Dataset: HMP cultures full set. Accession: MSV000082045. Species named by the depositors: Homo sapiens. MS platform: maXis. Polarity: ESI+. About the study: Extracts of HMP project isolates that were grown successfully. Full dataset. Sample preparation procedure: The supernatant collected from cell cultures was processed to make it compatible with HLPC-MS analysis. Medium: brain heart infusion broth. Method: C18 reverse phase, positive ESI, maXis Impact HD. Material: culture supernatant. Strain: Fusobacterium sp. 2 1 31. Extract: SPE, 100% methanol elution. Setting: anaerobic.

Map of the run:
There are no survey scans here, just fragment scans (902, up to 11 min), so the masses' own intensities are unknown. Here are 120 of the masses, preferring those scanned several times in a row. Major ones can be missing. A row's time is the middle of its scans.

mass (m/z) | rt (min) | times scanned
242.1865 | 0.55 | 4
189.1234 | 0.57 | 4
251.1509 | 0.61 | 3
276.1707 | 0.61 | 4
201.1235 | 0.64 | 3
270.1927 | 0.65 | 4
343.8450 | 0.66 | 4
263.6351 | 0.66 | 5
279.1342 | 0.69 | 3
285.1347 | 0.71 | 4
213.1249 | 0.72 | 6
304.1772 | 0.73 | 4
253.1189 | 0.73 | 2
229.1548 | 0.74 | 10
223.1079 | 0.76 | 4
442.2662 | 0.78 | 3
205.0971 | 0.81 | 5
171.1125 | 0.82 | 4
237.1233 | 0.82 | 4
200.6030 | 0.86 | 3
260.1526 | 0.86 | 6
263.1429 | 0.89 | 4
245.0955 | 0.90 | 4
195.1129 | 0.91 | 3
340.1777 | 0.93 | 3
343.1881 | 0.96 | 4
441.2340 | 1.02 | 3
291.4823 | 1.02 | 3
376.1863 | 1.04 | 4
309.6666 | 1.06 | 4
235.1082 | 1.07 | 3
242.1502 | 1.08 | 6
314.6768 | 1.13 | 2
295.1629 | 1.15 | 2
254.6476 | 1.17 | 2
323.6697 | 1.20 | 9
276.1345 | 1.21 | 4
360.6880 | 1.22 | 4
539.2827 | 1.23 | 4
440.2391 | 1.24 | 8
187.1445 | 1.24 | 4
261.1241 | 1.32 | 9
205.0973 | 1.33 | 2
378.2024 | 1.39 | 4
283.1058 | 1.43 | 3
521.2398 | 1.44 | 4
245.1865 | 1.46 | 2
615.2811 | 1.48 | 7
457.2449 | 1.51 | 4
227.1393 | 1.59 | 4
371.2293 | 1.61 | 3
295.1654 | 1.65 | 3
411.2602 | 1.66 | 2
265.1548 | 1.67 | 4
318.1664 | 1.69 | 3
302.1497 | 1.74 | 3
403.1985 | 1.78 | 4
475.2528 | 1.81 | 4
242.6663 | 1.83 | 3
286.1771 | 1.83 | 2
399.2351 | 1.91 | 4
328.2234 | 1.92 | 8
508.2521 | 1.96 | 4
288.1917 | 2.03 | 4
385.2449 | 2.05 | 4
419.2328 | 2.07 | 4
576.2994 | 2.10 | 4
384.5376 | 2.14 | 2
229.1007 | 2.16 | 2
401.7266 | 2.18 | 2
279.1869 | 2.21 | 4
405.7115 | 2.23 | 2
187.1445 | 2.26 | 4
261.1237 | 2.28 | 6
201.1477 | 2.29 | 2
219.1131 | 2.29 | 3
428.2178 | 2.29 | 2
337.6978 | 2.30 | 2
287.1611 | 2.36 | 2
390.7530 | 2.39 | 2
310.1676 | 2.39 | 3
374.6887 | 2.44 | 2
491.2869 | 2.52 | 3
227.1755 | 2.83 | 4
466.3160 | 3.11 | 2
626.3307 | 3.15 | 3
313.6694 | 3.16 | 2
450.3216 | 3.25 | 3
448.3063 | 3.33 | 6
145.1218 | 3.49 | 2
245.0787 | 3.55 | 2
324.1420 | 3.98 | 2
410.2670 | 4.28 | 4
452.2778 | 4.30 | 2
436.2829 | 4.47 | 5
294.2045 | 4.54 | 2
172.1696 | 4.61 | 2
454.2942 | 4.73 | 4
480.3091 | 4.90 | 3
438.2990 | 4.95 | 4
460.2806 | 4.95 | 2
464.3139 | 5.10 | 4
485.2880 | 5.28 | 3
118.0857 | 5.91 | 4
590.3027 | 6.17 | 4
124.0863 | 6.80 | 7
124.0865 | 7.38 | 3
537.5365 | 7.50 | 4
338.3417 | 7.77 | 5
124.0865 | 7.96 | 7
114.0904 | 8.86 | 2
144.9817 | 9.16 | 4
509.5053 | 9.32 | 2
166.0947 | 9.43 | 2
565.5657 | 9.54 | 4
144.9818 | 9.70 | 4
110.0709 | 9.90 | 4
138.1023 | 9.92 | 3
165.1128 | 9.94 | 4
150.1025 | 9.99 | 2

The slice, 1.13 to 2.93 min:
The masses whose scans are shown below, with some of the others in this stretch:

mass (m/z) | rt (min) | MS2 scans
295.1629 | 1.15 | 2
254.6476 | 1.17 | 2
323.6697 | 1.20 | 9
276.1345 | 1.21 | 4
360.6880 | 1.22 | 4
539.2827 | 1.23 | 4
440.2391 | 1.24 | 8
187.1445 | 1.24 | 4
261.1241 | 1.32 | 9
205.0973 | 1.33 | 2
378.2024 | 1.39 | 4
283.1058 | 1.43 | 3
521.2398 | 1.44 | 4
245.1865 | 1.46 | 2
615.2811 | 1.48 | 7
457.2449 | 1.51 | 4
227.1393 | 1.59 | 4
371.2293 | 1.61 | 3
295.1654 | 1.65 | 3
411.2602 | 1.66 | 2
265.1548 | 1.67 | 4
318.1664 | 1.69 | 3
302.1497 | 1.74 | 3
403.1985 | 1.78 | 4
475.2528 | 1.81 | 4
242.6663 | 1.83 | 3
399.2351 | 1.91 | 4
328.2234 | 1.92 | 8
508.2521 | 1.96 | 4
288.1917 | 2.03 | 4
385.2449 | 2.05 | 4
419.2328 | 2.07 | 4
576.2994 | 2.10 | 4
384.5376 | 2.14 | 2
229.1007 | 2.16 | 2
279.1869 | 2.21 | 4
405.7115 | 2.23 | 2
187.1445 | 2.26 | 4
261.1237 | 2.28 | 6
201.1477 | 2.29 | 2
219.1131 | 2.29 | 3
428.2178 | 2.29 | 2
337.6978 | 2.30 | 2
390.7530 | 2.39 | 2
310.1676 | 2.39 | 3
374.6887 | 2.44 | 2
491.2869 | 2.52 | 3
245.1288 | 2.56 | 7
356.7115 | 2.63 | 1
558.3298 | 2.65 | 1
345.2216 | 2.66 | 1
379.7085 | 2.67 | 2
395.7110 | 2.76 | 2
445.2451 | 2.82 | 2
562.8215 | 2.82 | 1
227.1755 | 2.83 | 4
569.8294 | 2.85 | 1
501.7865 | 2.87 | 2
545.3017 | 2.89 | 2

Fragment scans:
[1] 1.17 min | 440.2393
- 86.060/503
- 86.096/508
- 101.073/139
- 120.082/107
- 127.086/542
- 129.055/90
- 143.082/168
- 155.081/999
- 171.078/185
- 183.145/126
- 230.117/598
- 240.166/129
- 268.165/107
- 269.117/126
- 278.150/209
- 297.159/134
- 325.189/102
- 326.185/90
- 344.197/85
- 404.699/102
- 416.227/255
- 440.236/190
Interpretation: Fragments with one fitting formula: 155.081 C7H11N2O2+, 127.086 C6H11N2O+, 86.096 C5H12N+, 86.060 C4H8NO+.

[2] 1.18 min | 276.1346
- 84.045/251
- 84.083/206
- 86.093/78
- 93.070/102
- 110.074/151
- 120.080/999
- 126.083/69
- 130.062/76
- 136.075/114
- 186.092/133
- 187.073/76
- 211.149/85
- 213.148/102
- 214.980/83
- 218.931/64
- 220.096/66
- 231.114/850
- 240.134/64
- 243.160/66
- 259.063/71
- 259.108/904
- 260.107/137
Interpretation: Likely formula C14H17N3O3 ([M+H]+, ion C14H18N3O3+). This scan alone may not settle the call.
Peaks:
- 259.108 C14H15N2O3+ loss of NH3
- 220.096 C12H14NO3+ loss of C2H4N2
- 136.075 C8H10NO+
- 93.070 C7H9+
- 84.045 C4H6NO+

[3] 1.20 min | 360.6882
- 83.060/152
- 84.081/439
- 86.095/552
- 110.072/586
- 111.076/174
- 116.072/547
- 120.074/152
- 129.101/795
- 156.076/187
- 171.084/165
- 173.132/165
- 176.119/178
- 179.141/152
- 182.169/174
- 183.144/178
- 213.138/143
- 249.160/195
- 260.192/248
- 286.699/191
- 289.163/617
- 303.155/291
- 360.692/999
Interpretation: Fragments with one fitting formula: 156.076 C6H10N3O2+, 84.081 C5H10N+, 83.060 C4H7N2+.

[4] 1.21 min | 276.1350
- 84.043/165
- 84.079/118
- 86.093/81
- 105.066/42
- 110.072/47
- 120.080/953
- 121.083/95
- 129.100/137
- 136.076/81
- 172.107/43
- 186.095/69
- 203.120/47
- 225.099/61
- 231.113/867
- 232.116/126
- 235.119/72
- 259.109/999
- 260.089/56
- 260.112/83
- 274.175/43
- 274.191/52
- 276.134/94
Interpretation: The ion is C14H18N3O3+. This scan alone may not settle the call.

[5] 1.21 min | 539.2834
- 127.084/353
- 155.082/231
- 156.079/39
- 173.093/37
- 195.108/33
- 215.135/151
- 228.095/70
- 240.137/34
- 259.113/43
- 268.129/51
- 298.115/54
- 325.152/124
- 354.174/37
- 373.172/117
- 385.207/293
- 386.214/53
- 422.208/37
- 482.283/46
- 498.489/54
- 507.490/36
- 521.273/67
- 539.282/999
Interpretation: Likely formula C24H38N6O8 ([M+H]+, ion C24H39N6O8+). Likely class: Polypeptides. This scan alone may not settle the call.
Chance of each structure for C24H38N6O8 [M+H]+:
- CC(C)C(NC(=O)C1CCCN1C(=O)CNC(=O)C1CC(O)CN1C(=O)C1CCCN1C(=O)CN)C(=O)O (in silico): 0.16
- none of these: 0.84
Peaks:
- 539.282 precursor
- 482.283 C22H38N6O6+•
- 386.214 C17H30N4O6+•
- 385.207 C17H29N4O6+
- 298.115 C13H18N2O6+•
- 268.129 C12H18N3O4+
- 259.113 C7H19N2O8+
- 240.137 C16H18NO+
- 195.108 C5H15N4O4+
- 156.079 C11H10N+

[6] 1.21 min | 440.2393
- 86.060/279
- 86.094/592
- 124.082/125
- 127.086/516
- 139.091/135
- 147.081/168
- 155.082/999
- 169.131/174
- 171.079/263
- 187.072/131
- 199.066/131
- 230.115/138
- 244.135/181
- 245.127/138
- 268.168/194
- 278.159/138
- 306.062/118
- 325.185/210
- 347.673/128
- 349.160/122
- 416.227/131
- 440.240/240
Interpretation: Fragments with one fitting formula: 127.086 C6H11N2O+, 86.060 C4H8NO+.

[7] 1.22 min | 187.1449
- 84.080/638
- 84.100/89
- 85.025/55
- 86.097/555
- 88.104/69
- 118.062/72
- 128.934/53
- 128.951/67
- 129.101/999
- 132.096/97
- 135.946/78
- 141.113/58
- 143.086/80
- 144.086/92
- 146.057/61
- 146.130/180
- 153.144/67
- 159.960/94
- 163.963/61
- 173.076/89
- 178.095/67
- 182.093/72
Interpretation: Best ion formula, uncertain: C9H19N2O2+. This scan alone may not settle the call.
Peaks:
- 129.101 C6H13N2O+ loss of C3H6O
- 86.097 C5H12N+
- 84.080 C5H10N+

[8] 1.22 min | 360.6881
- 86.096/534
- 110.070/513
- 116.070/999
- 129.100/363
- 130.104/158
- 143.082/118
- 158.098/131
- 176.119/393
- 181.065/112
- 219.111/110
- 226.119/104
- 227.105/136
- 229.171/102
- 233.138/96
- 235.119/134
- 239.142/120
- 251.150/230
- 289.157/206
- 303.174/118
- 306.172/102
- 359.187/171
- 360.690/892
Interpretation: Fragments with one fitting formula: 110.070 C5H8N3+, 86.096 C5H12N+.

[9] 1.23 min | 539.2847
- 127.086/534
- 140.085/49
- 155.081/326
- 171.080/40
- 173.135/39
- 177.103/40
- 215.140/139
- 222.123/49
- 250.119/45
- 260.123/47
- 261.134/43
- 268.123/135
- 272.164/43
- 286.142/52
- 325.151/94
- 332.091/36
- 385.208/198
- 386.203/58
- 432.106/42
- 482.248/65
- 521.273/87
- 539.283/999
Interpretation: Likely formula C24H38N6O8 ([M+H]+, ion C24H39N6O8+). Likely class: Polypeptides. This scan alone may not settle the call.
Chance of each structure for C24H38N6O8 [M+H]+:
- CC(C)C(NC(=O)C1CCCN1C(=O)CNC(=O)C1CC(O)CN1C(=O)C1CCCN1C(=O)CN)C(=O)O (in silico): 0.16
- none of these: 0.84
Peaks:
- 539.283 precursor
- 482.248 C23H36N3O8+ loss of CH3N3
- 386.203 C16H28N5O6+
- 385.208 C17H29N4O6+
- 325.151 C16H23NO6+•
- 272.164 C17H22NO2+
- 261.134 C13H17N4O2+
- 260.123 C10H18N3O5+
- 250.119 C12H16N3O3+
- 222.123 C11H16N3O2+
- 215.140 C13H17N3+•
- 171.080 C12H11O+
- 155.081 C7H11N2O2+
- 127.086 C6H11N2O+

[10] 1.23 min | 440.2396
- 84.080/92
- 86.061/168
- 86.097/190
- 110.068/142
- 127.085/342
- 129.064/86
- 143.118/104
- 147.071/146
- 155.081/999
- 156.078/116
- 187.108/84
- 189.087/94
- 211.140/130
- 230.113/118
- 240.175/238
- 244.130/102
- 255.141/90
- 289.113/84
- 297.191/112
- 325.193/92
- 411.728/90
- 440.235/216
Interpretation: Fragments with one fitting formula: 155.081 C7H11N2O2+, 84.080 C5H10N+.

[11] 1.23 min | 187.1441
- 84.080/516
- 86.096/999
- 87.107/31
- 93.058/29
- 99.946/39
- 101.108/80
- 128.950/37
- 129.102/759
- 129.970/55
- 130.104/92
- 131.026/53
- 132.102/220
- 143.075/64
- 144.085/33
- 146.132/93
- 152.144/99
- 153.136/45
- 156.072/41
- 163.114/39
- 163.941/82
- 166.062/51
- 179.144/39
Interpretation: Likely formula C9H18N2O2 ([M+H]+, ion C9H19N2O2+). This scan alone may not settle the call.
Peaks:
- 132.102 C6H14NO2+ loss of C3H5N
- 129.102 C6H13N2O+ loss of C3H6O
- 101.108 C5H13N2+ loss of C4H6O2
- 86.096 C5H12N+
- 84.080 C5H10N+

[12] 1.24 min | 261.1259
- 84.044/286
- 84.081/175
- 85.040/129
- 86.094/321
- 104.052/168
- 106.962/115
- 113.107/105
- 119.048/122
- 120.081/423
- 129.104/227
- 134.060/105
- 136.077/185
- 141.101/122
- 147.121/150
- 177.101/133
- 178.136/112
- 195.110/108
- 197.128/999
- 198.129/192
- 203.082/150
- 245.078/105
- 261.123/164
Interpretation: Likely formula C11H20N2O3S ([M+H]+, ion C11H21N2O3S+). Likely class: Carboxylic acids and derivatives. This scan alone may not settle the call.
Peaks:
- 261.123 precursor
- 197.128 C10H17N2O2+ loss of CH4OS
- 177.101 C10H13N2O+
- 141.101 C7H13N2O+
- 134.060 C8H8NO+
- 113.107 C6H13N2+
- 104.052 C4H10NS+
- 85.040 C3H5N2O+
- 84.081 C5H10N+
- 84.044 C4H6NO+

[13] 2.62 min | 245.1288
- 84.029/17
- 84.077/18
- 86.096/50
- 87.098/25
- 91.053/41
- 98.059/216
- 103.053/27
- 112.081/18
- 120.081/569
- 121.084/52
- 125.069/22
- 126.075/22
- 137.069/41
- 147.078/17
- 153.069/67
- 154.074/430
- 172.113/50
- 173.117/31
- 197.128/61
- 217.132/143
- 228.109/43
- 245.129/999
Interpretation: Likely formula C14H16N2O2 ([M+H]+, ion C14H17N2O2+). This scan alone may not settle the call.
Chance of each structure for C14H16N2O2 [M+H]+:
- cyclo(L-Phe-D-Pro), O=C1NC(Cc2ccccc2)C(=O)N2CCCC12: 0.23
- none of these: 0.77
Peaks:
- 245.129 precursor
- 217.132 C13H17N2O+ loss of CO
- 154.074 C7H10N2O2+•
- 153.069 C12H9+ loss of C2H8N2O2
- 103.053 C8H7+
- 98.059 C5H8NO+
- 91.053 C7H7+
- 86.096 C5H12N+

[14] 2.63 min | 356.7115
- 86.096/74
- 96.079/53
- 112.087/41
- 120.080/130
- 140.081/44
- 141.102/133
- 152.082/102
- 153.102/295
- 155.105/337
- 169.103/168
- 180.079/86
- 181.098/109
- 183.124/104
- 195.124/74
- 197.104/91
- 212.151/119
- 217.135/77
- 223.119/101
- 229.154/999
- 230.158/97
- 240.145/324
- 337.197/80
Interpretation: Fragments with one fitting formula: 153.102 C8H13N2O+, 141.102 C7H13N2O+, 86.096 C5H12N+.

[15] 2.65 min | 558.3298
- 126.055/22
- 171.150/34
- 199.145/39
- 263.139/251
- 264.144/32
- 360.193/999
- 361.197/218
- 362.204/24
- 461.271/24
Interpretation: Likely CC(C)C(N)C(=O)NC(C(=O)N1CCCC1C(=O)N1CCCC1C(=O)NC(Cc1ccccc1)C(=O)O)C(C)C or a close isomer (C29H43N5O6, [M+H]+). Likely class: Polypeptides.
Peaks:
- 360.193 C21H28O5+•

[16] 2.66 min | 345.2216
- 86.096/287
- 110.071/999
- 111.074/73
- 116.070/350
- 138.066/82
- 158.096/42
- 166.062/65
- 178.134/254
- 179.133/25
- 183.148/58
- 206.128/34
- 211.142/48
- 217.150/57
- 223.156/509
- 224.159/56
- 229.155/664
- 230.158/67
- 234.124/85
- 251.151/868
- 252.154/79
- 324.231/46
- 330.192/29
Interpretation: Fragments with one fitting formula: 116.070 C5H10NO2+, 110.071 C5H8N3+, 86.096 C5H12N+.

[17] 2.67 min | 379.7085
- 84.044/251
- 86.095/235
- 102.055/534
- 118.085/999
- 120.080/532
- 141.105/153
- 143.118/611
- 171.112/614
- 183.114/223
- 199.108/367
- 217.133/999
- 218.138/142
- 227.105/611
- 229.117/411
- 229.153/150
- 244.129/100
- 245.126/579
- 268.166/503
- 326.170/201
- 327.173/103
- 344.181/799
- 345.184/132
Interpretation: Fragments with one fitting formula: 171.112 C8H15N2O2+, 102.055 C4H8NO2+, 84.044 C4H6NO+.

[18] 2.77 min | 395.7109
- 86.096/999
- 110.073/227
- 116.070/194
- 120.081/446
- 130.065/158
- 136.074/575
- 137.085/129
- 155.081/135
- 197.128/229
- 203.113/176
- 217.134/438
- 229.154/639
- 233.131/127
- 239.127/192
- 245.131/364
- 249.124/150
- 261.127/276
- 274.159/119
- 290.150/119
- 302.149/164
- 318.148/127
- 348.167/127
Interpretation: Fragments with one fitting formula: 155.081 C7H11N2O2+, 130.065 C9H8N+, 116.070 C5H10NO2+, 86.096 C5H12N+.

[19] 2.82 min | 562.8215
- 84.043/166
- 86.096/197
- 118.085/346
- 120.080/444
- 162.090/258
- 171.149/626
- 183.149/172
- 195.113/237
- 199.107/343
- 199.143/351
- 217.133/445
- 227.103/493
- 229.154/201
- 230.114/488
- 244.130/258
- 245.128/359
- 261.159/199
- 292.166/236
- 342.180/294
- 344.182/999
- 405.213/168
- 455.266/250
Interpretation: Fragments with one fitting formula: 86.096 C5H12N+.

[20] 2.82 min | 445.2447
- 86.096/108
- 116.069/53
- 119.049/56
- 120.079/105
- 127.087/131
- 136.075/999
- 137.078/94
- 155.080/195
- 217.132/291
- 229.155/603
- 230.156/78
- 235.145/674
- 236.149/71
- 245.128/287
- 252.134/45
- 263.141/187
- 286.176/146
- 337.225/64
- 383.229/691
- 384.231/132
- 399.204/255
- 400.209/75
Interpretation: Fragments with one fitting formula: 136.075 C8H10NO+, 127.087 C6H11N2O+, 86.096 C5H12N+.

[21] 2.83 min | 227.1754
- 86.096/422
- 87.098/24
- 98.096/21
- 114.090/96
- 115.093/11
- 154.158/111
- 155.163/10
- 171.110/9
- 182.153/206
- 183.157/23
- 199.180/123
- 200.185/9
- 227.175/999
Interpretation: Tentatively Cyclo(L-leucyl-leucyl), CC(C)CC1NC(=O)C(CC(C)C)NC1=O or a related isomer (C12H22N2O2, [M+H]+). Likely class: Carboxylic acids and derivatives.
Peaks:
- 227.175 precursor
- 199.180 C11H23N2O+ loss of CO
- 182.153 C11H20NO+ loss of CH3NO
- 154.158 C10H20N+ loss of C2H3NO2
- 114.090 C6H12NO+
- 98.096 C6H12N+
- 86.096 C5H12N+

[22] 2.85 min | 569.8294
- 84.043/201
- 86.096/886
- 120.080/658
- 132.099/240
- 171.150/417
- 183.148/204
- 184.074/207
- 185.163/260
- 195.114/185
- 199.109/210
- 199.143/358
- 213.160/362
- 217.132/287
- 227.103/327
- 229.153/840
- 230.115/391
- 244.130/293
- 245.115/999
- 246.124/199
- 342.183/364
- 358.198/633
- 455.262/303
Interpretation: Fragments with one fitting formula: 86.096 C5H12N+.

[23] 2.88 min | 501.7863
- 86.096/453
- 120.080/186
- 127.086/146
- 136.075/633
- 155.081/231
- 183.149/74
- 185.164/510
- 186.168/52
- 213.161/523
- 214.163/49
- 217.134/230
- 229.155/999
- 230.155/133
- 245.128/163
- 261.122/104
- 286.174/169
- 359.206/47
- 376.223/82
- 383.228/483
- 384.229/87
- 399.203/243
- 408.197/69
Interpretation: Fragments with one fitting formula: 155.081 C7H11N2O2+, 136.075 C8H10NO+, 127.086 C6H11N2O+, 86.096 C5H12N+.

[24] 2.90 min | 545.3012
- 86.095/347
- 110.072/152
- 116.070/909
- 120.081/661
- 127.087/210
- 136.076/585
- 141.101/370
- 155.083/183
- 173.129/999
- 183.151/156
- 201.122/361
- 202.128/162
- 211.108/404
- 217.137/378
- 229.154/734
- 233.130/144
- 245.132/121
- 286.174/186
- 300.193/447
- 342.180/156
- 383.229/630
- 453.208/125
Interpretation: Fragments with one fitting formula: 116.070 C5H10NO2+.

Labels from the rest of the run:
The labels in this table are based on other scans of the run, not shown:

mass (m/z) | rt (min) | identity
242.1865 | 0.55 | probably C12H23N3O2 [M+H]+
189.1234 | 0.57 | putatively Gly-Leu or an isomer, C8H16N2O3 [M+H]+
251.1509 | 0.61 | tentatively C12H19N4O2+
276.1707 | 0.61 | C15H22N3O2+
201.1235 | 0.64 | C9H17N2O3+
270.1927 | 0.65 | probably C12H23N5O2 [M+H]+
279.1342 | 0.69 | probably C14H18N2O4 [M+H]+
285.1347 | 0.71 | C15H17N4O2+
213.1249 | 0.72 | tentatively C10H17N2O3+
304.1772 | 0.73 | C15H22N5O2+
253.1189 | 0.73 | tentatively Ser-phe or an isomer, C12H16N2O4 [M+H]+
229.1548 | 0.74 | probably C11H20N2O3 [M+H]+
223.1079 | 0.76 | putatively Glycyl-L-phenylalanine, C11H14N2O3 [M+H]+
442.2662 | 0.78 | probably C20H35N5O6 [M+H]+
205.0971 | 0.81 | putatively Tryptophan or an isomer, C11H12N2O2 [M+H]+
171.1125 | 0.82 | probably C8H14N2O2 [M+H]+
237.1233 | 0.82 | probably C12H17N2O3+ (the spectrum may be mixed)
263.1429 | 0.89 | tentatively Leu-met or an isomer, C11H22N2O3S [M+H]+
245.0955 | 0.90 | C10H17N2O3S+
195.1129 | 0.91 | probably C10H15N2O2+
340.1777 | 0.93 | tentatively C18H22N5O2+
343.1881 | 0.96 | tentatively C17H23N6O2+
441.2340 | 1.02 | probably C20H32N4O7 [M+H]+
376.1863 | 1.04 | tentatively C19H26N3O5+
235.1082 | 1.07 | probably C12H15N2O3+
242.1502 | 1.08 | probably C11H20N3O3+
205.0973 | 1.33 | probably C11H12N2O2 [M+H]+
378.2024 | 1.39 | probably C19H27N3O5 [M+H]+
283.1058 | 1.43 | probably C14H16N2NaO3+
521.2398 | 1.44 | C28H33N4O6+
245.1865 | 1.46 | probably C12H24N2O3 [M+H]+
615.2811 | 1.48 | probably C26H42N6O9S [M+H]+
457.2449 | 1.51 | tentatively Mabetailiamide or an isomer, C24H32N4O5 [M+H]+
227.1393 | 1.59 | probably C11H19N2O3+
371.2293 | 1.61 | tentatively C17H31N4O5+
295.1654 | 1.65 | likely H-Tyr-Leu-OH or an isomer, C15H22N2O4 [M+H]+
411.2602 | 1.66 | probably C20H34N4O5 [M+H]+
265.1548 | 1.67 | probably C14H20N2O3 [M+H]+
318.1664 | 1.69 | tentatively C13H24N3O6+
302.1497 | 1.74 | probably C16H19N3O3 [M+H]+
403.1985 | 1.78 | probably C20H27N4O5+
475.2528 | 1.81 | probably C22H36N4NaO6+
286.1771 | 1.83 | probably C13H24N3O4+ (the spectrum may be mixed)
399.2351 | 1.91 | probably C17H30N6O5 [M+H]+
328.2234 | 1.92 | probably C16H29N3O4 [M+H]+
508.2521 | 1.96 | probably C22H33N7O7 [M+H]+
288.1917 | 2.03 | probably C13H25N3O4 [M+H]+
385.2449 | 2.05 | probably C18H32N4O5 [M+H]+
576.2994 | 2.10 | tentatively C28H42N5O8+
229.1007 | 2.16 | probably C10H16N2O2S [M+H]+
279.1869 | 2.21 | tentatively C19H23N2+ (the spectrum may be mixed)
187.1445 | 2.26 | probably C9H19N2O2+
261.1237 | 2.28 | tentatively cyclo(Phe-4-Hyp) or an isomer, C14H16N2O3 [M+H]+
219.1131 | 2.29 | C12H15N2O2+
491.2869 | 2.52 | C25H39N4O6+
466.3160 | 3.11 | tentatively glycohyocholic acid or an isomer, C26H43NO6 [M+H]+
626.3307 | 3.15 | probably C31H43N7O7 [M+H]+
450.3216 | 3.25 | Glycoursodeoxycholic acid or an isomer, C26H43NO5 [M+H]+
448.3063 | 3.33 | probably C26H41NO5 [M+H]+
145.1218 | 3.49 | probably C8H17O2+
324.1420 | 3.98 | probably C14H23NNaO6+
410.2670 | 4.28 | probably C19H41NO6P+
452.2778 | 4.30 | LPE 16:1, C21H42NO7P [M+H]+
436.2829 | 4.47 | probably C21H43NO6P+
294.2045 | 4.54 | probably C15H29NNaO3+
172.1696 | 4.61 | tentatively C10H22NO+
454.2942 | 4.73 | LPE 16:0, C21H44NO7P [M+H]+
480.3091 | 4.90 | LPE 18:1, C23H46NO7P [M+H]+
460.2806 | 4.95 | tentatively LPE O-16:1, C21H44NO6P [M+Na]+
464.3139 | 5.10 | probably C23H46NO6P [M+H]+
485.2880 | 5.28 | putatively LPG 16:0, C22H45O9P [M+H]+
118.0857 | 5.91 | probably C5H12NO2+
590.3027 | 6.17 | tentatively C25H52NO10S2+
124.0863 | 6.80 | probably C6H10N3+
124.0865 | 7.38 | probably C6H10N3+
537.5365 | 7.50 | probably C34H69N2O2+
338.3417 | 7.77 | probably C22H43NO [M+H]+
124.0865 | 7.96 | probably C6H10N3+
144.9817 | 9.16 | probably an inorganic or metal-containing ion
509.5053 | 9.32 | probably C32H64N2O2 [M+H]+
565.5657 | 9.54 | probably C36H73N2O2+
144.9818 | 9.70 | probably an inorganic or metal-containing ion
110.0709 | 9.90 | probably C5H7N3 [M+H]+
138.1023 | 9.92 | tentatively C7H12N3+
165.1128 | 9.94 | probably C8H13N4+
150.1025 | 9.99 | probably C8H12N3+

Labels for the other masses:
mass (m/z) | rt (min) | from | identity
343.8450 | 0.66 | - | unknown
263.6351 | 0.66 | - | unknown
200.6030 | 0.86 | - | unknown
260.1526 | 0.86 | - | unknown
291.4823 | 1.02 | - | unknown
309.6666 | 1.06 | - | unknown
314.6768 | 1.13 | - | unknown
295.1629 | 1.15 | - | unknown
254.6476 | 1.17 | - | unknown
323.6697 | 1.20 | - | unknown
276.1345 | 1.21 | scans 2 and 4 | probably C14H17N3O3 [M+H]+
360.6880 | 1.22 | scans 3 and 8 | unknown
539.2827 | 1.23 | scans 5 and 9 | probably C24H38N6O8 [M+H]+
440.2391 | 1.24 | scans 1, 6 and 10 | unknown
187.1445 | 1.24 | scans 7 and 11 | probably C9H18N2O2 [M+H]+
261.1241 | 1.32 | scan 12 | probably C11H20N2O3S [M+H]+
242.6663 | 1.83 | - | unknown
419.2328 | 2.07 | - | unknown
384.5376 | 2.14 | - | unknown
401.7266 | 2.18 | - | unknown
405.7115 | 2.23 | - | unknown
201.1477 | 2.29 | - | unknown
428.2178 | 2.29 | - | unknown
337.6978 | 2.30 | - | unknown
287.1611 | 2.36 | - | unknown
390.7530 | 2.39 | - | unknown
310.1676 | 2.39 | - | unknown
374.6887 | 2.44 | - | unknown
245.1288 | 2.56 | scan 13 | probably C14H16N2O2 [M+H]+
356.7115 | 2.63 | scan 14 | unknown
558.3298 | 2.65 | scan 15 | likely CC(C)C(N)C(=O)NC(C(=O)N1CCCC1C(=O)N1CCCC1C(=O)NC(Cc1ccccc1)C(=O)O)C(C)C or an isomer, C29H43N5O6 [M+H]+
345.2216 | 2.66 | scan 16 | unknown
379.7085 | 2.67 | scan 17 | unknown
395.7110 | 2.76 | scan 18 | unknown
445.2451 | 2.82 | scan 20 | unknown
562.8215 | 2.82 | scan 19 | unknown
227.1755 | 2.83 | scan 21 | tentatively Cyclo(L-leucyl-leucyl) or an isomer, C12H22N2O2 [M+H]+
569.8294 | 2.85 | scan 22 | unknown
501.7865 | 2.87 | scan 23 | unknown
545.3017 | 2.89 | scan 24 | unknown
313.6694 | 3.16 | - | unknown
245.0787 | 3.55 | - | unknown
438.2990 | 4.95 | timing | probably [M+H]+ of the molecule that gives 460.2806 (tentatively LPE O-16:1)
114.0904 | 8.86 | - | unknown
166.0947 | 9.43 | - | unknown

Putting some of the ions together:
- At 4.95 min, 2 masses probably come from one molecule, tentatively LPE O-16:1 (C21H44NO6P): 460.2806 [M+Na]+ and 438.2990 [M+H]+.